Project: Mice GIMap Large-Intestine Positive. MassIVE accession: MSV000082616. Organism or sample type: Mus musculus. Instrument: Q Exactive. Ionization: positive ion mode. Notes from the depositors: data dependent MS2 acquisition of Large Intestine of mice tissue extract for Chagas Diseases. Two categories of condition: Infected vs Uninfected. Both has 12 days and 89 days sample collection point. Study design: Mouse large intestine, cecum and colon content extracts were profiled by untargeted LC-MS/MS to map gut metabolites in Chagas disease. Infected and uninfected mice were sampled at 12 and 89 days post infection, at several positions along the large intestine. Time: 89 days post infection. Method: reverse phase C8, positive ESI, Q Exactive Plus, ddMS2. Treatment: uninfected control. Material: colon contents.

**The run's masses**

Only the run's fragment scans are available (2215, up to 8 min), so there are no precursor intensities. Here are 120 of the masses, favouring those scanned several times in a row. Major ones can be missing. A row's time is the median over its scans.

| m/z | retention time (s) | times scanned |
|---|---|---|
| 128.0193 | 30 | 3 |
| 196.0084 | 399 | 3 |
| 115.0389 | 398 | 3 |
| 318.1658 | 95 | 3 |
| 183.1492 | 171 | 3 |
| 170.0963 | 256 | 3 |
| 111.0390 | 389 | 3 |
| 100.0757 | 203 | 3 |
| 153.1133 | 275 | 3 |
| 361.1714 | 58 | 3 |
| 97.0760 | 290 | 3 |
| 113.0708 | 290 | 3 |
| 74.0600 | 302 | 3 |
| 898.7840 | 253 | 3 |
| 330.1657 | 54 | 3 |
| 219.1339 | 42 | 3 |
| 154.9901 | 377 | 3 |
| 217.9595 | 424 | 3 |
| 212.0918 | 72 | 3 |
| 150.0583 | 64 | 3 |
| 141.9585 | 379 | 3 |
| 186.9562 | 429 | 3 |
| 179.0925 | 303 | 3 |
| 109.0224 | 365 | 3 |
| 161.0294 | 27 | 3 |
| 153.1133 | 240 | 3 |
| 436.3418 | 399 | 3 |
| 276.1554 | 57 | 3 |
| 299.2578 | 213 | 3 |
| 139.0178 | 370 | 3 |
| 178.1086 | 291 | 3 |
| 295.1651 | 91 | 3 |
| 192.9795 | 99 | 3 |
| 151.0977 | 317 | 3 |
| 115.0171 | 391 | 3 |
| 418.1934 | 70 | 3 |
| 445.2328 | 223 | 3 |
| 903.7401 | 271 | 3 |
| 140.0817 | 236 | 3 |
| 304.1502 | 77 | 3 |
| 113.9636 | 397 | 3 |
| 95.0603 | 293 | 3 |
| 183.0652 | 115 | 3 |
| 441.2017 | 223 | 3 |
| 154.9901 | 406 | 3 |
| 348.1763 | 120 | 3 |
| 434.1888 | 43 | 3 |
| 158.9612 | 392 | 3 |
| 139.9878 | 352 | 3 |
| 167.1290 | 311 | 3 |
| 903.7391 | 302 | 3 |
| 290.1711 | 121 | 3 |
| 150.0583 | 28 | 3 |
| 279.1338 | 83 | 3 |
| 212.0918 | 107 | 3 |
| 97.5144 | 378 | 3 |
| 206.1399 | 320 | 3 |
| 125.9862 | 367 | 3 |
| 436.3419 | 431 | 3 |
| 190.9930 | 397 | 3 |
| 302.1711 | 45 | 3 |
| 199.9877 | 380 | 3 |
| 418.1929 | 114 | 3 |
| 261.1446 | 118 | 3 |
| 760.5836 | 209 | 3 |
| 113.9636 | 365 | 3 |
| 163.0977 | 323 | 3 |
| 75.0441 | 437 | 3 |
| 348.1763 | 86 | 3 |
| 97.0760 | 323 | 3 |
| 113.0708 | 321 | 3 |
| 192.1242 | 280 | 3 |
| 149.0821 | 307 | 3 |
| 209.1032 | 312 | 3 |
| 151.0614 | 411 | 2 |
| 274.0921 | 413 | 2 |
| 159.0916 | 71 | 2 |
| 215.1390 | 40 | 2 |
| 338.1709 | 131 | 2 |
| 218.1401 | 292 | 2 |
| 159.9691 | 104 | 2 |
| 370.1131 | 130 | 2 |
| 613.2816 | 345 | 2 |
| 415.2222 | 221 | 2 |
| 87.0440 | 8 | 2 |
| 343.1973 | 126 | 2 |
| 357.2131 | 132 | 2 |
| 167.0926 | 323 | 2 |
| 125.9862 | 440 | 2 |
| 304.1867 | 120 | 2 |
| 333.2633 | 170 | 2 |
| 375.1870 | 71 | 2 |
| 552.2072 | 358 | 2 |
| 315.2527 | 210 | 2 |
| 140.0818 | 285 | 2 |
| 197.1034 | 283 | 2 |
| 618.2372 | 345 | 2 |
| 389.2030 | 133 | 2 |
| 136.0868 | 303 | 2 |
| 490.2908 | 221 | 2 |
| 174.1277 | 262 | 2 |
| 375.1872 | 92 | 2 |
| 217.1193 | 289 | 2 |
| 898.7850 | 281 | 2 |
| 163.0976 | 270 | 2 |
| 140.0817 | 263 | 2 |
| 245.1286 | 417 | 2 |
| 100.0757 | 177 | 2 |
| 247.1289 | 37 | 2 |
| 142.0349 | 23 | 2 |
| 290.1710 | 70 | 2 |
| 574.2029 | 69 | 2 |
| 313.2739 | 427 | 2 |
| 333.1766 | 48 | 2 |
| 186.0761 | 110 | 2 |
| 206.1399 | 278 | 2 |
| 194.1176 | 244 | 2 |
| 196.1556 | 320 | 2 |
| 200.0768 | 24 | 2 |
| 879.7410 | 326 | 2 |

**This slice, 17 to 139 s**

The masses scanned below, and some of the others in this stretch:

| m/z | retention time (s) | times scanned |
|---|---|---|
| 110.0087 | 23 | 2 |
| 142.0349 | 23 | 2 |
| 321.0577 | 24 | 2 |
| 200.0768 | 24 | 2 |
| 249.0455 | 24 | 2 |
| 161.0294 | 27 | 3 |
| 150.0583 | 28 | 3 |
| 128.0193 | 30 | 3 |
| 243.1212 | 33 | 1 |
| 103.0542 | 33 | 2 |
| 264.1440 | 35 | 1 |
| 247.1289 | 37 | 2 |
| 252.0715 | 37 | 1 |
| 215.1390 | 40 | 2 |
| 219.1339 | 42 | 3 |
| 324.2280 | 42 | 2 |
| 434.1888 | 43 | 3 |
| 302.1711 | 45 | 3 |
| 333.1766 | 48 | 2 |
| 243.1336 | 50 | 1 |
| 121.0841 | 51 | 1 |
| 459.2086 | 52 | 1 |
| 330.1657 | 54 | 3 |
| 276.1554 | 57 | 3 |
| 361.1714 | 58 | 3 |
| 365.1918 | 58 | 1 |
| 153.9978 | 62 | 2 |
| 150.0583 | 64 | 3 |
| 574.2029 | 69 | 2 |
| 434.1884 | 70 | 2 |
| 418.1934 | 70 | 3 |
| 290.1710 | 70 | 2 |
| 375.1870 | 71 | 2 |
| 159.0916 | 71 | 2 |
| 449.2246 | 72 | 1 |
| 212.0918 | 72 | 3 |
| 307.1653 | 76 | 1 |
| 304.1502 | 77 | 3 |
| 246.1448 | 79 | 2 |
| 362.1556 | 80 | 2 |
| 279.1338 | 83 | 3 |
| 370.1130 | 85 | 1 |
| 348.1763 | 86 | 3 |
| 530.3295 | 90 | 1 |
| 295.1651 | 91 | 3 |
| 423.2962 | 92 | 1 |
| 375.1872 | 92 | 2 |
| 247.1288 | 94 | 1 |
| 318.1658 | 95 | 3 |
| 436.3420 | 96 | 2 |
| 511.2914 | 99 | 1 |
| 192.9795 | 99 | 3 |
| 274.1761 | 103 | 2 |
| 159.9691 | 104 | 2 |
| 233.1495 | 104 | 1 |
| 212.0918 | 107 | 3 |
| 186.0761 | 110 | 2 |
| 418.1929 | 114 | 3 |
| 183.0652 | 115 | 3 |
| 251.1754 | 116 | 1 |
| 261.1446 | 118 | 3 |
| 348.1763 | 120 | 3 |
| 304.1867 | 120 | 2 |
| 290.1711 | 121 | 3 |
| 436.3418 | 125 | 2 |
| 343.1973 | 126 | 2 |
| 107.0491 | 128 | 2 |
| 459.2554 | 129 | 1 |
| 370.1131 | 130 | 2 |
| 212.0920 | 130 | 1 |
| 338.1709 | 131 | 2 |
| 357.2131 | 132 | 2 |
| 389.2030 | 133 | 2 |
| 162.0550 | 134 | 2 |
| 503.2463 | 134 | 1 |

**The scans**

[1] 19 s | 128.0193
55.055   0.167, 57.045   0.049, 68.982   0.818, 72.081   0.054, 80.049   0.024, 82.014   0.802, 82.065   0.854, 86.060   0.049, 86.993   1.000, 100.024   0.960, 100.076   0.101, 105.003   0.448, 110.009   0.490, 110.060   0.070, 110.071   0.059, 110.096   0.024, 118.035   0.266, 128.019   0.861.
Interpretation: Likely magnesium adduct ion: MgC3H6NO3+. Confidence 0.87.

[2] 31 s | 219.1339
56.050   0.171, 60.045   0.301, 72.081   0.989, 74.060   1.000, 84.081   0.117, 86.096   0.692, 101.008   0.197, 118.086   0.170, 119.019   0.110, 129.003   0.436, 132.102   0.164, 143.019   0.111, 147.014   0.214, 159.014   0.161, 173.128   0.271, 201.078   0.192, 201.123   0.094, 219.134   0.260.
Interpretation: C9H19N2O4+; most likely C9H18N2O4 as [M+H]+. No structure assigned. Confidence 0.99. Likely class: Carboxylic acids and derivatives.
Assigned peaks: 56.050 C3H6N+; 60.045 C2H6NO+; 72.081 C4H10N+; 74.060 C3H8NO+; 84.081 C5H10N+; 86.096 C5H12N+; 118.086 C5H12NO2+; 132.102 C6H14NO2+ (loss of C3H5NO2); 173.128 C8H17N2O2+ (loss of CH2O2); 201.123 C9H17N2O3+ (loss of H2O); 219.134 C9H19N2O4+ (precursor)

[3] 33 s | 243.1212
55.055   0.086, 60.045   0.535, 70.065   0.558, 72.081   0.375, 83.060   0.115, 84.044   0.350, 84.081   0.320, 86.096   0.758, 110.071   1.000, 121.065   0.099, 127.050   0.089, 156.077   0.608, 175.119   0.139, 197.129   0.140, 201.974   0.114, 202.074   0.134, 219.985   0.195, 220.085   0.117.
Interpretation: Fragments with one fitting formula: 156.077 C6H10N3O2+, 121.065 C8H9O+, 110.071 C5H8N3+, 86.096 C5H12N+, 84.081 C5H10N+, 84.044 C4H6NO+, 83.060 C4H7N2+, 72.081 C4H10N+, 70.065 C4H8N+, 60.045 C2H6NO+, 55.055 C4H7+.

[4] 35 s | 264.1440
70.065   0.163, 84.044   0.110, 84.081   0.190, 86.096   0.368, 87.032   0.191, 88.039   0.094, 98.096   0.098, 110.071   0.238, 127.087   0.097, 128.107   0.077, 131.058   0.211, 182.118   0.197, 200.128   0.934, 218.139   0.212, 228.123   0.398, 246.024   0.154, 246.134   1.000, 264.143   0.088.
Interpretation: C11H22NO6+; most likely C11H21NO6 as [M+H]+. No structure assigned. Confidence 0.97. Likely class: Carboxylic acids and derivatives.
Assigned peaks: 70.065 C4H8N+; 84.044 C4H6NO+; 84.081 C5H10N+; 86.096 C5H12N+; 88.039 C3H6NO2+; 98.096 C6H12N+; 128.107 C7H14NO+; 182.118 C10H16NO2+; 200.128 C10H18NO3+ (loss of CH2O2 + H2O); 218.139 C10H20NO4+ (loss of CH2O2); 228.123 C11H18NO4+ (loss of 2 H2O); 246.134 C11H20NO5+ (loss of H2O); 264.143 C11H22NO6+ (precursor)
Chance of each structure for C11H21NO6 [M+H]+: 0.42 CC(C)CC(NCC(=O)C(O)C(O)CO)C(=O)O; 0.06 CC(C)CC(NCC1(O)OCC(O)C1O)C(=O)O (in silico); 0.04 CCC(C)C(NCC(=O)C(O)C(O)CO)C(=O)O; 0.48 other

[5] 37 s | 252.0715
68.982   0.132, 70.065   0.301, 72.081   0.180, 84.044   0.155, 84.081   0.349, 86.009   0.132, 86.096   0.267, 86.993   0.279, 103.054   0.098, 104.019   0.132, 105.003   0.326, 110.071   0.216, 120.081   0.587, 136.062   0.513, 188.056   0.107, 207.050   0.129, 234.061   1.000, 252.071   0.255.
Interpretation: Mass differences fit H2O to 234.061, CH3NO to 207.050, CH2O2 + H2O to 188.056. Fragments with one fitting formula: 136.062 C5H6N5+, 110.071 C5H8N3+, 84.044 C4H6NO+.

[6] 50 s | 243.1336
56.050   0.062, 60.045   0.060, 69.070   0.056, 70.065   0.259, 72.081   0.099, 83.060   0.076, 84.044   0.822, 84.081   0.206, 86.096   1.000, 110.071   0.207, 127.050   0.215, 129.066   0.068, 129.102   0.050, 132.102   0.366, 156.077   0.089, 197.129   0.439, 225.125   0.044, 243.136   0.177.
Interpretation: The ion is C11H19N2O4+. Confidence 1.00. Likely class: Carboxylic acids and derivatives.
Assigned peaks: 56.050 C3H6N+; 60.045 C2H6NO+; 69.070 C5H9+; 70.065 C4H8N+; 72.081 C4H10N+; 83.060 C4H7N2+; 84.044 C4H6NO+; 84.081 C5H10N+; 86.096 C5H12N+; 127.050 C5H7N2O2+; 129.066 C5H9N2O2+; 129.102 C6H13N2O+; 132.102 C6H14NO2+; 197.129 C10H17N2O2+ (loss of CH2O2); 243.136 C11H19N2O4+ (precursor)

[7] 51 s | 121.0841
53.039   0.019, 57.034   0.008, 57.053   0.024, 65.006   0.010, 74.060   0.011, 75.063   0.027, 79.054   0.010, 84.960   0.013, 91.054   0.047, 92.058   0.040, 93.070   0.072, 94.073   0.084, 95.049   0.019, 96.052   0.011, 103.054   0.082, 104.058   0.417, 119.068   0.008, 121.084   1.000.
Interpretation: The ion is C8H10N+. The selected precursor is its M+1 isotope peak.

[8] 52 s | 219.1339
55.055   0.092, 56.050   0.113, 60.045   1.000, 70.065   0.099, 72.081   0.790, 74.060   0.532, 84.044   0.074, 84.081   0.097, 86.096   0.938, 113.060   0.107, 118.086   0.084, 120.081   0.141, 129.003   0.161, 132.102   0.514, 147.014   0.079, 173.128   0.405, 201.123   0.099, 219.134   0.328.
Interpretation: The ion is C9H19N2O4+. Confidence 1.00. Likely class: Carboxylic acids and derivatives.
Assigned peaks: 55.055 C4H7+; 56.050 C3H6N+; 60.045 C2H6NO+; 70.065 C4H8N+; 72.081 C4H10N+; 74.060 C3H8NO+; 84.044 C4H6NO+; 84.081 C5H10N+; 86.096 C5H12N+; 113.060 C6H9O2+; 118.086 C5H12NO2+; 120.081 C8H10N+; 132.102 C6H14NO2+ (loss of C3H5NO2); 173.128 C8H17N2O2+ (loss of CH2O2); 201.123 C9H17N2O3+ (loss of H2O); 219.134 C9H19N2O4+ (precursor)

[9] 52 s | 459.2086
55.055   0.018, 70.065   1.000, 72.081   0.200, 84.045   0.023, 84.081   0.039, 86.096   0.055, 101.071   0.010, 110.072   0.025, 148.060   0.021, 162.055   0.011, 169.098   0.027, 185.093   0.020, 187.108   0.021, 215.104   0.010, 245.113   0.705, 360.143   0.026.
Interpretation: The ion is C19H31N4O9+. Confidence 1.00. Likely class: Polypeptides.
Assigned peaks: 70.065 C4H8N+; 72.081 C4H10N+; 86.096 C5H12N+; 245.113 C10H17N2O5+

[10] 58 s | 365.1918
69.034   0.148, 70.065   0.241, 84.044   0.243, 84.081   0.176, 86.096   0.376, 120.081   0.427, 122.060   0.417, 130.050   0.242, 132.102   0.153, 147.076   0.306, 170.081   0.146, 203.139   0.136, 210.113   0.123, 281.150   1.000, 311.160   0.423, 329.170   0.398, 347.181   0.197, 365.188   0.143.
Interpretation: C15H29N2O8+; most likely C15H28N2O8 as [M+H]+. No structure assigned. Confidence 0.94. Likely class: Carboxylic acids and derivatives.
Assigned peaks: 69.034 C4H5O+; 70.065 C4H8N+; 84.044 C4H6NO+; 84.081 C5H10N+; 86.096 C5H12N+; 120.081 C8H10N+; 122.060 C7H8NO+; 130.050 C5H8NO3+; 132.102 C6H14NO2+; 147.076 C5H11N2O3+; 170.081 C8H12NO3+; 203.139 C9H19N2O3+; 281.150 C14H21N2O4+; 311.160 C15H23N2O5+ (loss of 3 H2O); 329.170 C15H25N2O6+ (loss of 2 H2O); 347.181 C15H27N2O7+ (loss of H2O); 365.188 C15H29N2O8+ (precursor)

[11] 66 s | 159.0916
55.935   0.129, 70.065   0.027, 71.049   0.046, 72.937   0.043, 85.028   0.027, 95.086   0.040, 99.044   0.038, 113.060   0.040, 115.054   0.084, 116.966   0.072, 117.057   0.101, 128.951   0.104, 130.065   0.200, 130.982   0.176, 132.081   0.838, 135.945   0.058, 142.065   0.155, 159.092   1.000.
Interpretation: The ion is C10H11N2+. A better scan would help confirm this. Confidence 0.98.
Assigned peaks: 115.054 C9H7+ (loss of CH4N2); 117.057 C8H7N+•; 130.065 C9H8N+ (loss of CH3N); 132.081 C9H10N+ (loss of HCN); 142.065 C10H8N+ (loss of NH3); 159.092 C10H11N2+ (precursor)
Chance of each structure for C10H12N2O [M+H-H2O]+: 0.10 2-amino-1-(1H-indol-3-yl)ethanol, NCC(O)c1c[nH]c2ccccc12; 0.90 other

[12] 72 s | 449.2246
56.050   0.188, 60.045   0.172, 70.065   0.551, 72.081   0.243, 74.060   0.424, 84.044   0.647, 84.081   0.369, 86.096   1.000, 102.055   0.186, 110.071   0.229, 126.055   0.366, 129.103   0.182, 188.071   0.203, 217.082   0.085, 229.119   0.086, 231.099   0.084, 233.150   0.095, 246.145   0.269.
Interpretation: C18H33N4O9+; most likely C18H32N4O9 as [M+H]+. No structure assigned. Confidence 0.95.
Assigned peaks: 56.050 C3H6N+; 60.045 C2H6NO+; 70.065 C4H8N+; 72.081 C4H10N+; 74.060 C3H8NO+; 84.044 C4H6NO+; 84.081 C5H10N+; 86.096 C5H12N+; 102.055 C4H8NO2+; 110.071 C5H8N3+; 126.055 C6H8NO2+; 129.103 C6H13N2O+; 188.071 C11H10NO2+; 217.082 C8H13N2O5+; 229.119 C10H17N2O4+; 233.150 C10H21N2O4+; 246.145 C10H20N3O4+

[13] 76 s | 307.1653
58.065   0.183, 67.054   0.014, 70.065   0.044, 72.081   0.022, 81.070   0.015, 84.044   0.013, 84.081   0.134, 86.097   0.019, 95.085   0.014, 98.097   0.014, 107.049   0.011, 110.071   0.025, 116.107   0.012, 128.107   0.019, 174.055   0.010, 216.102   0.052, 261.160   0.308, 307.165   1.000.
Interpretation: The ion is C16H23N2O4+. Confidence 0.96.
Assigned peaks: 58.065 C3H8N+; 67.054 C5H7+; 70.065 C4H8N+; 72.081 C4H10N+; 81.070 C6H9+; 84.044 C4H6NO+; 84.081 C5H10N+; 86.097 C5H12N+; 95.085 C7H11+; 98.097 C6H12N+; 116.107 C6H14NO+; 128.107 C7H14NO+; 216.102 C13H14NO2+ (loss of C3H9NO2); 261.160 C15H21N2O2+ (loss of CH2O2); 307.165 C16H23N2O4+ (precursor)

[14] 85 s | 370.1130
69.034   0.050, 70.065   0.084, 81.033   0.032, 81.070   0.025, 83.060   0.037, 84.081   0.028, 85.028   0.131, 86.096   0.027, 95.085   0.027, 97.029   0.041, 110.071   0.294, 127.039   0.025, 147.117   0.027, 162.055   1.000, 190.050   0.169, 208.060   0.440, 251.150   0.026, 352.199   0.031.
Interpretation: C16H20NO9+; most likely C16H19NO9 as [M+H]+. No structure assigned. Confidence 0.98.
Assigned peaks: 69.034 C4H5O+; 70.065 C4H8N+; 85.028 C4H5O2+; 97.029 C5H5O2+; 162.055 C9H8NO2+; 190.050 C10H8NO3+; 208.060 C10H10NO4+
Chance of each structure for C16H19NO9 [M+H]+: 0.22 7-hydroxy-2-oxindole-3-acetic acid beta-glucoside, O=C(O)CC1C(=O)Nc2c(OC3OC(CO)C(O)C(O)C3O)cccc21; 0.78 other

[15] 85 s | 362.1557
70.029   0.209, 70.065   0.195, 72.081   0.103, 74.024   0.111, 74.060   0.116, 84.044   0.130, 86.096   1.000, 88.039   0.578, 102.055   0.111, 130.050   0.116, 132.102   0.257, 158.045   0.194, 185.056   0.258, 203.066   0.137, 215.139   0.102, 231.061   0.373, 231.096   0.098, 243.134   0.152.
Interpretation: C14H24N3O8+; most likely C14H23N3O8 as [M+H]+. No structure assigned. Confidence 1.00. Likely class: Polypeptides.
Assigned peaks: 70.029 C3H4NO+; 70.065 C4H8N+; 72.081 C4H10N+; 74.024 C2H4NO2+; 74.060 C3H8NO+; 84.044 C4H6NO+; 86.096 C5H12N+; 88.039 C3H6NO2+; 102.055 C4H8NO2+; 130.050 C5H8NO3+; 132.102 C6H14NO2+; 158.045 C6H8NO4+; 185.056 C7H9N2O4+; 203.066 C7H11N2O5+; 215.139 C10H19N2O3+; 231.061 C8H11N2O6+; 243.134 C11H19N2O4+
Chance of each structure for C14H23N3O8 [M+H]+: 0.15 Asp-Asp-Ile, CCC(C)C(NC(=O)C(CC(=O)O)NC(=O)C(N)CC(=O)O)C(=O)O; 0.05 Asp-Asp-Leu, CC(C)CC(NC(=O)C(CC(=O)O)NC(=O)C(N)CC(=O)O)C(=O)O; 0.80 other

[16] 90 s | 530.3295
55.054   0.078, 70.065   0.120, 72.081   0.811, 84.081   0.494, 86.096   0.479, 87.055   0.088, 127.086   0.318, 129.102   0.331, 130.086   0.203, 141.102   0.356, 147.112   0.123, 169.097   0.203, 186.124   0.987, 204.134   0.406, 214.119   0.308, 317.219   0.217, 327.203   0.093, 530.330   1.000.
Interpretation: C23H44N7O7+; most likely C23H43N7O7 as [M+H]+. No structure assigned. Confidence 1.00.
Assigned peaks: 55.054 C4H7+; 70.065 C4H8N+; 72.081 C4H10N+; 84.081 C5H10N+; 86.096 C5H12N+; 87.055 C3H7N2O+; 127.086 C6H11N2O+; 129.102 C6H13N2O+; 130.086 C6H12NO2+; 141.102 C7H13N2O+; 147.112 C6H15N2O2+; 169.097 C8H13N2O2+; 186.124 C8H16N3O2+; 204.134 C8H18N3O3+; 214.119 C9H16N3O3+; 317.219 C14H29N4O4+; 327.203 C15H27N4O4+; 530.330 C23H44N7O7+ (precursor)

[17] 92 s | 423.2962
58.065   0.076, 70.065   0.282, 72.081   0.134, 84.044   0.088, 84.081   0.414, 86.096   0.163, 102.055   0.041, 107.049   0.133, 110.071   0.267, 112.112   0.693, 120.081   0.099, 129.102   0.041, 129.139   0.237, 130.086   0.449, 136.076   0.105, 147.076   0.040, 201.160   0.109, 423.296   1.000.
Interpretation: C22H39N4O4+ fits the precursor's mass; [M+H]+ of C22H38N4O4. Structure not assigned.
Assigned peaks: 58.065 C3H8N+; 70.065 C4H8N+; 72.081 C4H10N+; 84.044 C4H6NO+; 84.081 C5H10N+; 86.096 C5H12N+; 102.055 C4H8NO2+; 107.049 C7H7O+; 110.071 C5H8N3+; 112.112 C7H14N+; 120.081 C8H10N+; 129.102 C6H13N2O+; 129.139 C7H17N2+; 130.086 C6H12NO2+; 136.076 C8H10NO+; 147.076 C5H11N2O3+; 201.160 C10H21N2O2+; 423.296 C22H39N4O4+ (precursor)

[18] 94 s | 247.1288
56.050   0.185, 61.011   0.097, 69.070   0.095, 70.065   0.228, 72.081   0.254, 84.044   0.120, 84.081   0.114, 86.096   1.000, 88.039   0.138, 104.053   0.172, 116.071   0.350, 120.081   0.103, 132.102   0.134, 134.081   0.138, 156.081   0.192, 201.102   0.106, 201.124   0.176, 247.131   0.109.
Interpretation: C10H19N2O5+; most likely C10H18N2O5 as [M+H]+. No structure assigned. Confidence 1.00. Likely class: Carboxylic acids and derivatives.
Assigned peaks: 56.050 C3H6N+; 69.070 C5H9+; 70.065 C4H8N+; 72.081 C4H10N+; 84.044 C4H6NO+; 84.081 C5H10N+; 86.096 C5H12N+; 88.039 C3H6NO2+; 116.071 C5H10NO2+; 120.081 C8H10N+; 132.102 C6H14NO2+; 134.081 C5H12NO3+; 201.124 C9H17N2O3+ (loss of CH2O2); 247.131 C10H19N2O5+ (precursor)
Chance of each structure for C10H18N2O5 [M+H]+: 0.10 Asp-Ile, CCC(C)C(NC(=O)C(N)CC(=O)O)C(=O)O; 0.09 aspartylleucine, CC(C)CC(NC(=O)C(N)CC(=O)O)C(=O)O; 0.04 Leu-Asp, CC(C)CC(N)C(=O)NC(CC(=O)O)C(=O)O; 0.77 other

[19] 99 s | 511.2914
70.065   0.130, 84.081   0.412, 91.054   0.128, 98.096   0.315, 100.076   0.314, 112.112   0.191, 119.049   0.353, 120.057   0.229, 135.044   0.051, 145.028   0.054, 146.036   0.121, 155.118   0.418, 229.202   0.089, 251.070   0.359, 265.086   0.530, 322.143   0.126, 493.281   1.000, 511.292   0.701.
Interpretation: C28H39N4O5+; most likely C28H38N4O5 as [M+H]+. No structure assigned. Confidence 0.93.
Assigned peaks: 70.065 C4H8N+; 84.081 C5H10N+; 91.054 C7H7+; 98.096 C6H12N+; 100.076 C5H10NO+; 112.112 C7H14N+; 119.049 C8H7O+; 120.057 C8H8O+•; 135.044 C8H7O2+; 145.028 C9H5O2+; 146.036 C9H6O2+•; 155.118 C8H15N2O+; 229.202 C11H25N4O+; 251.070 C16H11O3+; 265.086 C17H13O3+; 322.143 C20H20NO3+; 493.281 C28H37N4O4+ (loss of H2O); 511.292 C28H39N4O5+ (precursor)

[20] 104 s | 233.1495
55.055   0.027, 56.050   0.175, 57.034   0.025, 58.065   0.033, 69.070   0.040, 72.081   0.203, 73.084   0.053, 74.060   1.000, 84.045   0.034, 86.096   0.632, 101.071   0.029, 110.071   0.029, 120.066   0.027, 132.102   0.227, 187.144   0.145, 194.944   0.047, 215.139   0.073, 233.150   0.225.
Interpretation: C10H21N2O4+; most likely C10H20N2O4 as [M+H]+. No structure assigned. Confidence 0.97. Likely class: Carboxylic acids and derivatives.
Assigned peaks: 56.050 C3H6N+; 69.070 C5H9+; 72.081 C4H10N+; 74.060 C3H8NO+; 86.096 C5H12N+; 132.102 C6H14NO2+; 187.144 C9H19N2O2+ (loss of CH2O2); 215.139 C10H19N2O3+ (loss of H2O); 233.150 C10H21N2O4+ (precursor)

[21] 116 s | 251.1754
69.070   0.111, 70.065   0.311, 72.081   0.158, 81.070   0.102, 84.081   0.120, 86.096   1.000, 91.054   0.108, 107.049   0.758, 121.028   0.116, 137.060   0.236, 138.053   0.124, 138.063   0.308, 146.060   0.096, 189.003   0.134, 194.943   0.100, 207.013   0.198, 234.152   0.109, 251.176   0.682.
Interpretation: Ion formula probably C14H23N2O2+. Confidence 0.76.
Assigned peaks: 69.070 C5H9+; 70.065 C4H8N+; 72.081 C4H10N+; 81.070 C6H9+; 84.081 C5H10N+; 86.096 C5H12N+; 91.054 C7H7+; 107.049 C7H7O+; 121.028 C7H5O2+; 137.060 C8H9O2+; 251.176 C14H23N2O2+ (precursor)

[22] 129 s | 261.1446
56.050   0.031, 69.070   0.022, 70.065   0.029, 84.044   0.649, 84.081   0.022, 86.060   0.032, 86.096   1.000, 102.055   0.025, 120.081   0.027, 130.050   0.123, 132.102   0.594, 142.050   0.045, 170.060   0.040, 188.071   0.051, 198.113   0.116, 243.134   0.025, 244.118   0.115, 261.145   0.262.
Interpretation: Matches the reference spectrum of gamma-Glutamylleucine. Formula C11H20N2O5, ion [M+H]+, structure CC(C)CC(N=C(O)CCC(N)C(=O)O)C(=O)O. A positional isomer or stereoisomer could give the same spectrum. Class: Organic acids and derivatives > Carboxylic acids and derivatives.
Assigned peaks: 56.050 C3H6N+; 84.044 C4H6NO+; 86.060 C4H8NO+; 86.096 C5H12N+; 102.055 C4H8NO2+; 130.050 C5H8NO3+; 132.102 C6H14NO2+; 142.050 C6H8NO3+; 198.113 C10H16NO3+ (loss of CH5NO2); 243.134 C11H19N2O4+ (loss of H2O); 244.118 C11H18NO5+ (loss of NH3); 261.145 C11H21N2O5+ (precursor)

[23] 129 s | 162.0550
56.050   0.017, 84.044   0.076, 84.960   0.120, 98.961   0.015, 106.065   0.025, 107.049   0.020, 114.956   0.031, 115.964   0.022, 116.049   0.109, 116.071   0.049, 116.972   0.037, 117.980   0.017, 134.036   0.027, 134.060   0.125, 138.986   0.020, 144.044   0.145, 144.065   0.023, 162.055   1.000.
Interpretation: The ion is C9H8NO2+. Confidence 0.97.
Assigned peaks: 106.065 C7H8N+ (loss of C2O2); 107.049 C7H7O+ (loss of C2HNO); 116.049 C8H6N+ (loss of CH2O2); 134.036 C8H6O2+•; 134.060 C8H8NO+ (loss of CO); 144.044 C9H6NO+ (loss of H2O); 162.055 C9H8NO2+ (precursor)

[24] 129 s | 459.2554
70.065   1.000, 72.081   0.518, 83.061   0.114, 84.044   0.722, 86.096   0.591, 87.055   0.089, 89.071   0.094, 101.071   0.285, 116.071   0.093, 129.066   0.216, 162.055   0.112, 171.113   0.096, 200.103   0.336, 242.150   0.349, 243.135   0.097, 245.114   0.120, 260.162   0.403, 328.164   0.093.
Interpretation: C19H35N6O7+; most likely C19H34N6O7 as [M+H]+. No structure assigned. Confidence 0.87.
Assigned peaks: 70.065 C4H8N+; 72.081 C4H10N+; 83.061 C4H7N2+; 84.044 C4H6NO+; 86.096 C5H12N+; 87.055 C3H7N2O+; 89.071 C3H9N2O+; 101.071 C4H9N2O+; 116.071 C5H10NO2+; 129.066 C5H9N2O2+; 162.055 C9H8NO2+; 171.113 C8H15N2O2+; 200.103 C8H14N3O3+; 242.150 C11H20N3O3+

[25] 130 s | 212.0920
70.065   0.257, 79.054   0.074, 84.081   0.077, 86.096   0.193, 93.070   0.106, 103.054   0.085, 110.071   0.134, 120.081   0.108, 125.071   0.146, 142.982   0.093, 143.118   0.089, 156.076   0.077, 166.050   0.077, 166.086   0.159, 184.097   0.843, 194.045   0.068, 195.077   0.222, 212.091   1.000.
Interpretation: The ion is C10H14NO4+. Confidence 0.95.
Assigned peaks: 70.065 C4H8N+; 79.054 C6H7+; 84.081 C5H10N+; 93.070 C7H9+; 103.054 C8H7+; 120.081 C8H10N+ (loss of C2H4O4); 166.050 C8H8NO3+ (loss of C2H6O); 166.086 C9H12NO2+ (loss of CH2O2); 184.097 C9H14NO3+ (loss of CO); 212.091 C10H14NO4+ (precursor)

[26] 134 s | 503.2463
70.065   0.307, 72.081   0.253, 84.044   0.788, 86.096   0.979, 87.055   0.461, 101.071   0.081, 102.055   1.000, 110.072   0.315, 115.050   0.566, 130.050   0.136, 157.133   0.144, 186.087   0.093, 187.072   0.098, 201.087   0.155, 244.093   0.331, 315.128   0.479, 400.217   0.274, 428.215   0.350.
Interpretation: Mass differences fit C2H5NO2 to 428.215. Fragments with one fitting formula: 157.133 C8H17N2O+, 130.050 C5H8NO3+, 115.050 C4H7N2O2+, 110.072 C5H8N3+, 102.055 C4H8NO2+, 101.071 C4H9N2O+, 87.055 C3H7N2O+, 86.096 C5H12N+, 84.044 C4H6NO+, 72.081 C4H10N+, 70.065 C4H8N+.

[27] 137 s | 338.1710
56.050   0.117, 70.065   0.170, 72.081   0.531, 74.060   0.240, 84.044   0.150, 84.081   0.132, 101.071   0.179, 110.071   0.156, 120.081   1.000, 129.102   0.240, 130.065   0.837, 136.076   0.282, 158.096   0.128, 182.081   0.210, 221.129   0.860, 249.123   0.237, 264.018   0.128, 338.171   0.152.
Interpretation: C16H24N3O5+; most likely C16H23N3O5 as [M+H]+. No structure assigned. Confidence 0.89.
Assigned peaks: 56.050 C3H6N+; 70.065 C4H8N+; 72.081 C4H10N+; 74.060 C3H8NO+; 84.044 C4H6NO+; 84.081 C5H10N+; 101.071 C4H9N2O+; 110.071 C5H8N3+; 120.081 C8H10N+; 129.102 C6H13N2O+; 130.065 C9H8N+; 136.076 C8H10NO+; 158.096 C11H12N+; 182.081 C9H12NO3+; 221.129 C12H17N2O2+; 249.123 C13H17N2O3+ (loss of C3H7NO2); 338.171 C16H24N3O5+ (precursor)

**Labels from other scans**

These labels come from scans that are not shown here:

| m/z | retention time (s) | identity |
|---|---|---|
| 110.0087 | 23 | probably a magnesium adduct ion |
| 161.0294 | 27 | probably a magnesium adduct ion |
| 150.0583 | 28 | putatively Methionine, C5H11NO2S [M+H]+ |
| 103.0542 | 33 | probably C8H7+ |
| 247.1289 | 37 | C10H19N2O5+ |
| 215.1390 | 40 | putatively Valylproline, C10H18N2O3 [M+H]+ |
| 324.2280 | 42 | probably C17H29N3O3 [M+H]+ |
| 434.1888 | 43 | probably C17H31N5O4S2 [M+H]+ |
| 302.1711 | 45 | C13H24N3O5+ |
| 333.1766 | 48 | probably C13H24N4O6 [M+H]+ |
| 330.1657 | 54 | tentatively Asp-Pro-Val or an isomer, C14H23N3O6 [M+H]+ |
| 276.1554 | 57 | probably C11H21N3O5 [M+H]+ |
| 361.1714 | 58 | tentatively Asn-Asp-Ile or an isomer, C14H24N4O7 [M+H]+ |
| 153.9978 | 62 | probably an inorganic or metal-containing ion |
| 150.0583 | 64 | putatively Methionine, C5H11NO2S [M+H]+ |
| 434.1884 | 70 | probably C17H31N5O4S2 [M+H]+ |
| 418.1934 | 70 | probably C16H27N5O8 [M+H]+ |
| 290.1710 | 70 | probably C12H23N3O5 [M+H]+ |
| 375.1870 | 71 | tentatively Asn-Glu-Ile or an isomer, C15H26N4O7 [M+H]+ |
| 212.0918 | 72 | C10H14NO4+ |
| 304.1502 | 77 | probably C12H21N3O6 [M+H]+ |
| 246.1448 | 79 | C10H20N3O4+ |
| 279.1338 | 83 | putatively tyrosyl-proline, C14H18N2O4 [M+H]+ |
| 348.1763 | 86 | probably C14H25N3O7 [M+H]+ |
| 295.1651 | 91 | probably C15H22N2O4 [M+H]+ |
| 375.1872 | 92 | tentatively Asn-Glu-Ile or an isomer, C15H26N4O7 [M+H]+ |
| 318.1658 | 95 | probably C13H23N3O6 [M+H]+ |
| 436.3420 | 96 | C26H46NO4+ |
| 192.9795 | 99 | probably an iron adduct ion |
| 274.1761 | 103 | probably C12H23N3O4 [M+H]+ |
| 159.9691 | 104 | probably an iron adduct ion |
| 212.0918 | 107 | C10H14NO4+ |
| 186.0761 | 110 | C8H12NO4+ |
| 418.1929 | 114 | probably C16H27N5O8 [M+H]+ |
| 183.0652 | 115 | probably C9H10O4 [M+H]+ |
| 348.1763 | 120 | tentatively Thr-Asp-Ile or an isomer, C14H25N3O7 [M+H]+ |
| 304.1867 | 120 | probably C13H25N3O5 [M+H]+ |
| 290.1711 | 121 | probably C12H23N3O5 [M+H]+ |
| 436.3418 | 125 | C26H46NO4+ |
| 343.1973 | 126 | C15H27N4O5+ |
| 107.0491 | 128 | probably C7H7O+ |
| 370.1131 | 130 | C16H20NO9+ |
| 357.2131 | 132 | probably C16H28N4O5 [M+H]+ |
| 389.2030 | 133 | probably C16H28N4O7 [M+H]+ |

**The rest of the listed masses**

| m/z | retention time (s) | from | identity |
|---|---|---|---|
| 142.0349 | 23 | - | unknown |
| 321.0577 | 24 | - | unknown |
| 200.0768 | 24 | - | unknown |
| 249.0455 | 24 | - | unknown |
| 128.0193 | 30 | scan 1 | probably a magnesium adduct ion |
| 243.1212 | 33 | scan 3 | unknown |
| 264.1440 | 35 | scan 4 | probably C11H21NO6 [M+H]+ |
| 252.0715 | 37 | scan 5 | unknown |
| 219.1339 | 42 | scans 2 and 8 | probably C9H18N2O4 [M+H]+ |
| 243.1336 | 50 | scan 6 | C11H19N2O4+ |
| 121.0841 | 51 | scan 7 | perhaps an isotope peak of C8H10N+ |
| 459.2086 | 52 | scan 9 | C19H31N4O9+ |
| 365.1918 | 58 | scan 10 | probably C15H28N2O8 [M+H]+ |
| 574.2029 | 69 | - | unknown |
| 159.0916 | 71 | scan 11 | probably C10H11N2+ |
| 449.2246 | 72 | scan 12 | probably C18H32N4O9 [M+H]+ |
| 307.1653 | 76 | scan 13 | C16H23N2O4+ |
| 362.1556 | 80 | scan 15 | probably C14H23N3O8 [M+H]+ |
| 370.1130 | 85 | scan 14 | probably C16H19NO9 [M+H]+ |
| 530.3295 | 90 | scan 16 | probably C23H43N7O7 [M+H]+ |
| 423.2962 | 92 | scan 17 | probably C22H38N4O4 [M+H]+ |
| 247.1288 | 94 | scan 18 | probably C10H18N2O5 [M+H]+ |
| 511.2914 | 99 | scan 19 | probably C28H38N4O5 [M+H]+ |
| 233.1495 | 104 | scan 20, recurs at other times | probably C10H20N2O4 [M+H]+ (perhaps background, or a peak's tail) |
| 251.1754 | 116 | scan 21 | tentatively C14H23N2O2+ |
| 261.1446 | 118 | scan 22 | putatively gamma-Glutamylleucine or an isomer, C11H20N2O5 [M+H]+ |
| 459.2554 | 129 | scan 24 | probably C19H34N6O7 [M+H]+ |
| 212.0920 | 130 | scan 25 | C10H14NO4+ |
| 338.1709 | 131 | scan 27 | probably C16H23N3O5 [M+H]+ |
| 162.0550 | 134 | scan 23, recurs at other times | C9H8NO2+ (perhaps background, or a peak's tail) |
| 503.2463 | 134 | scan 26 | unknown |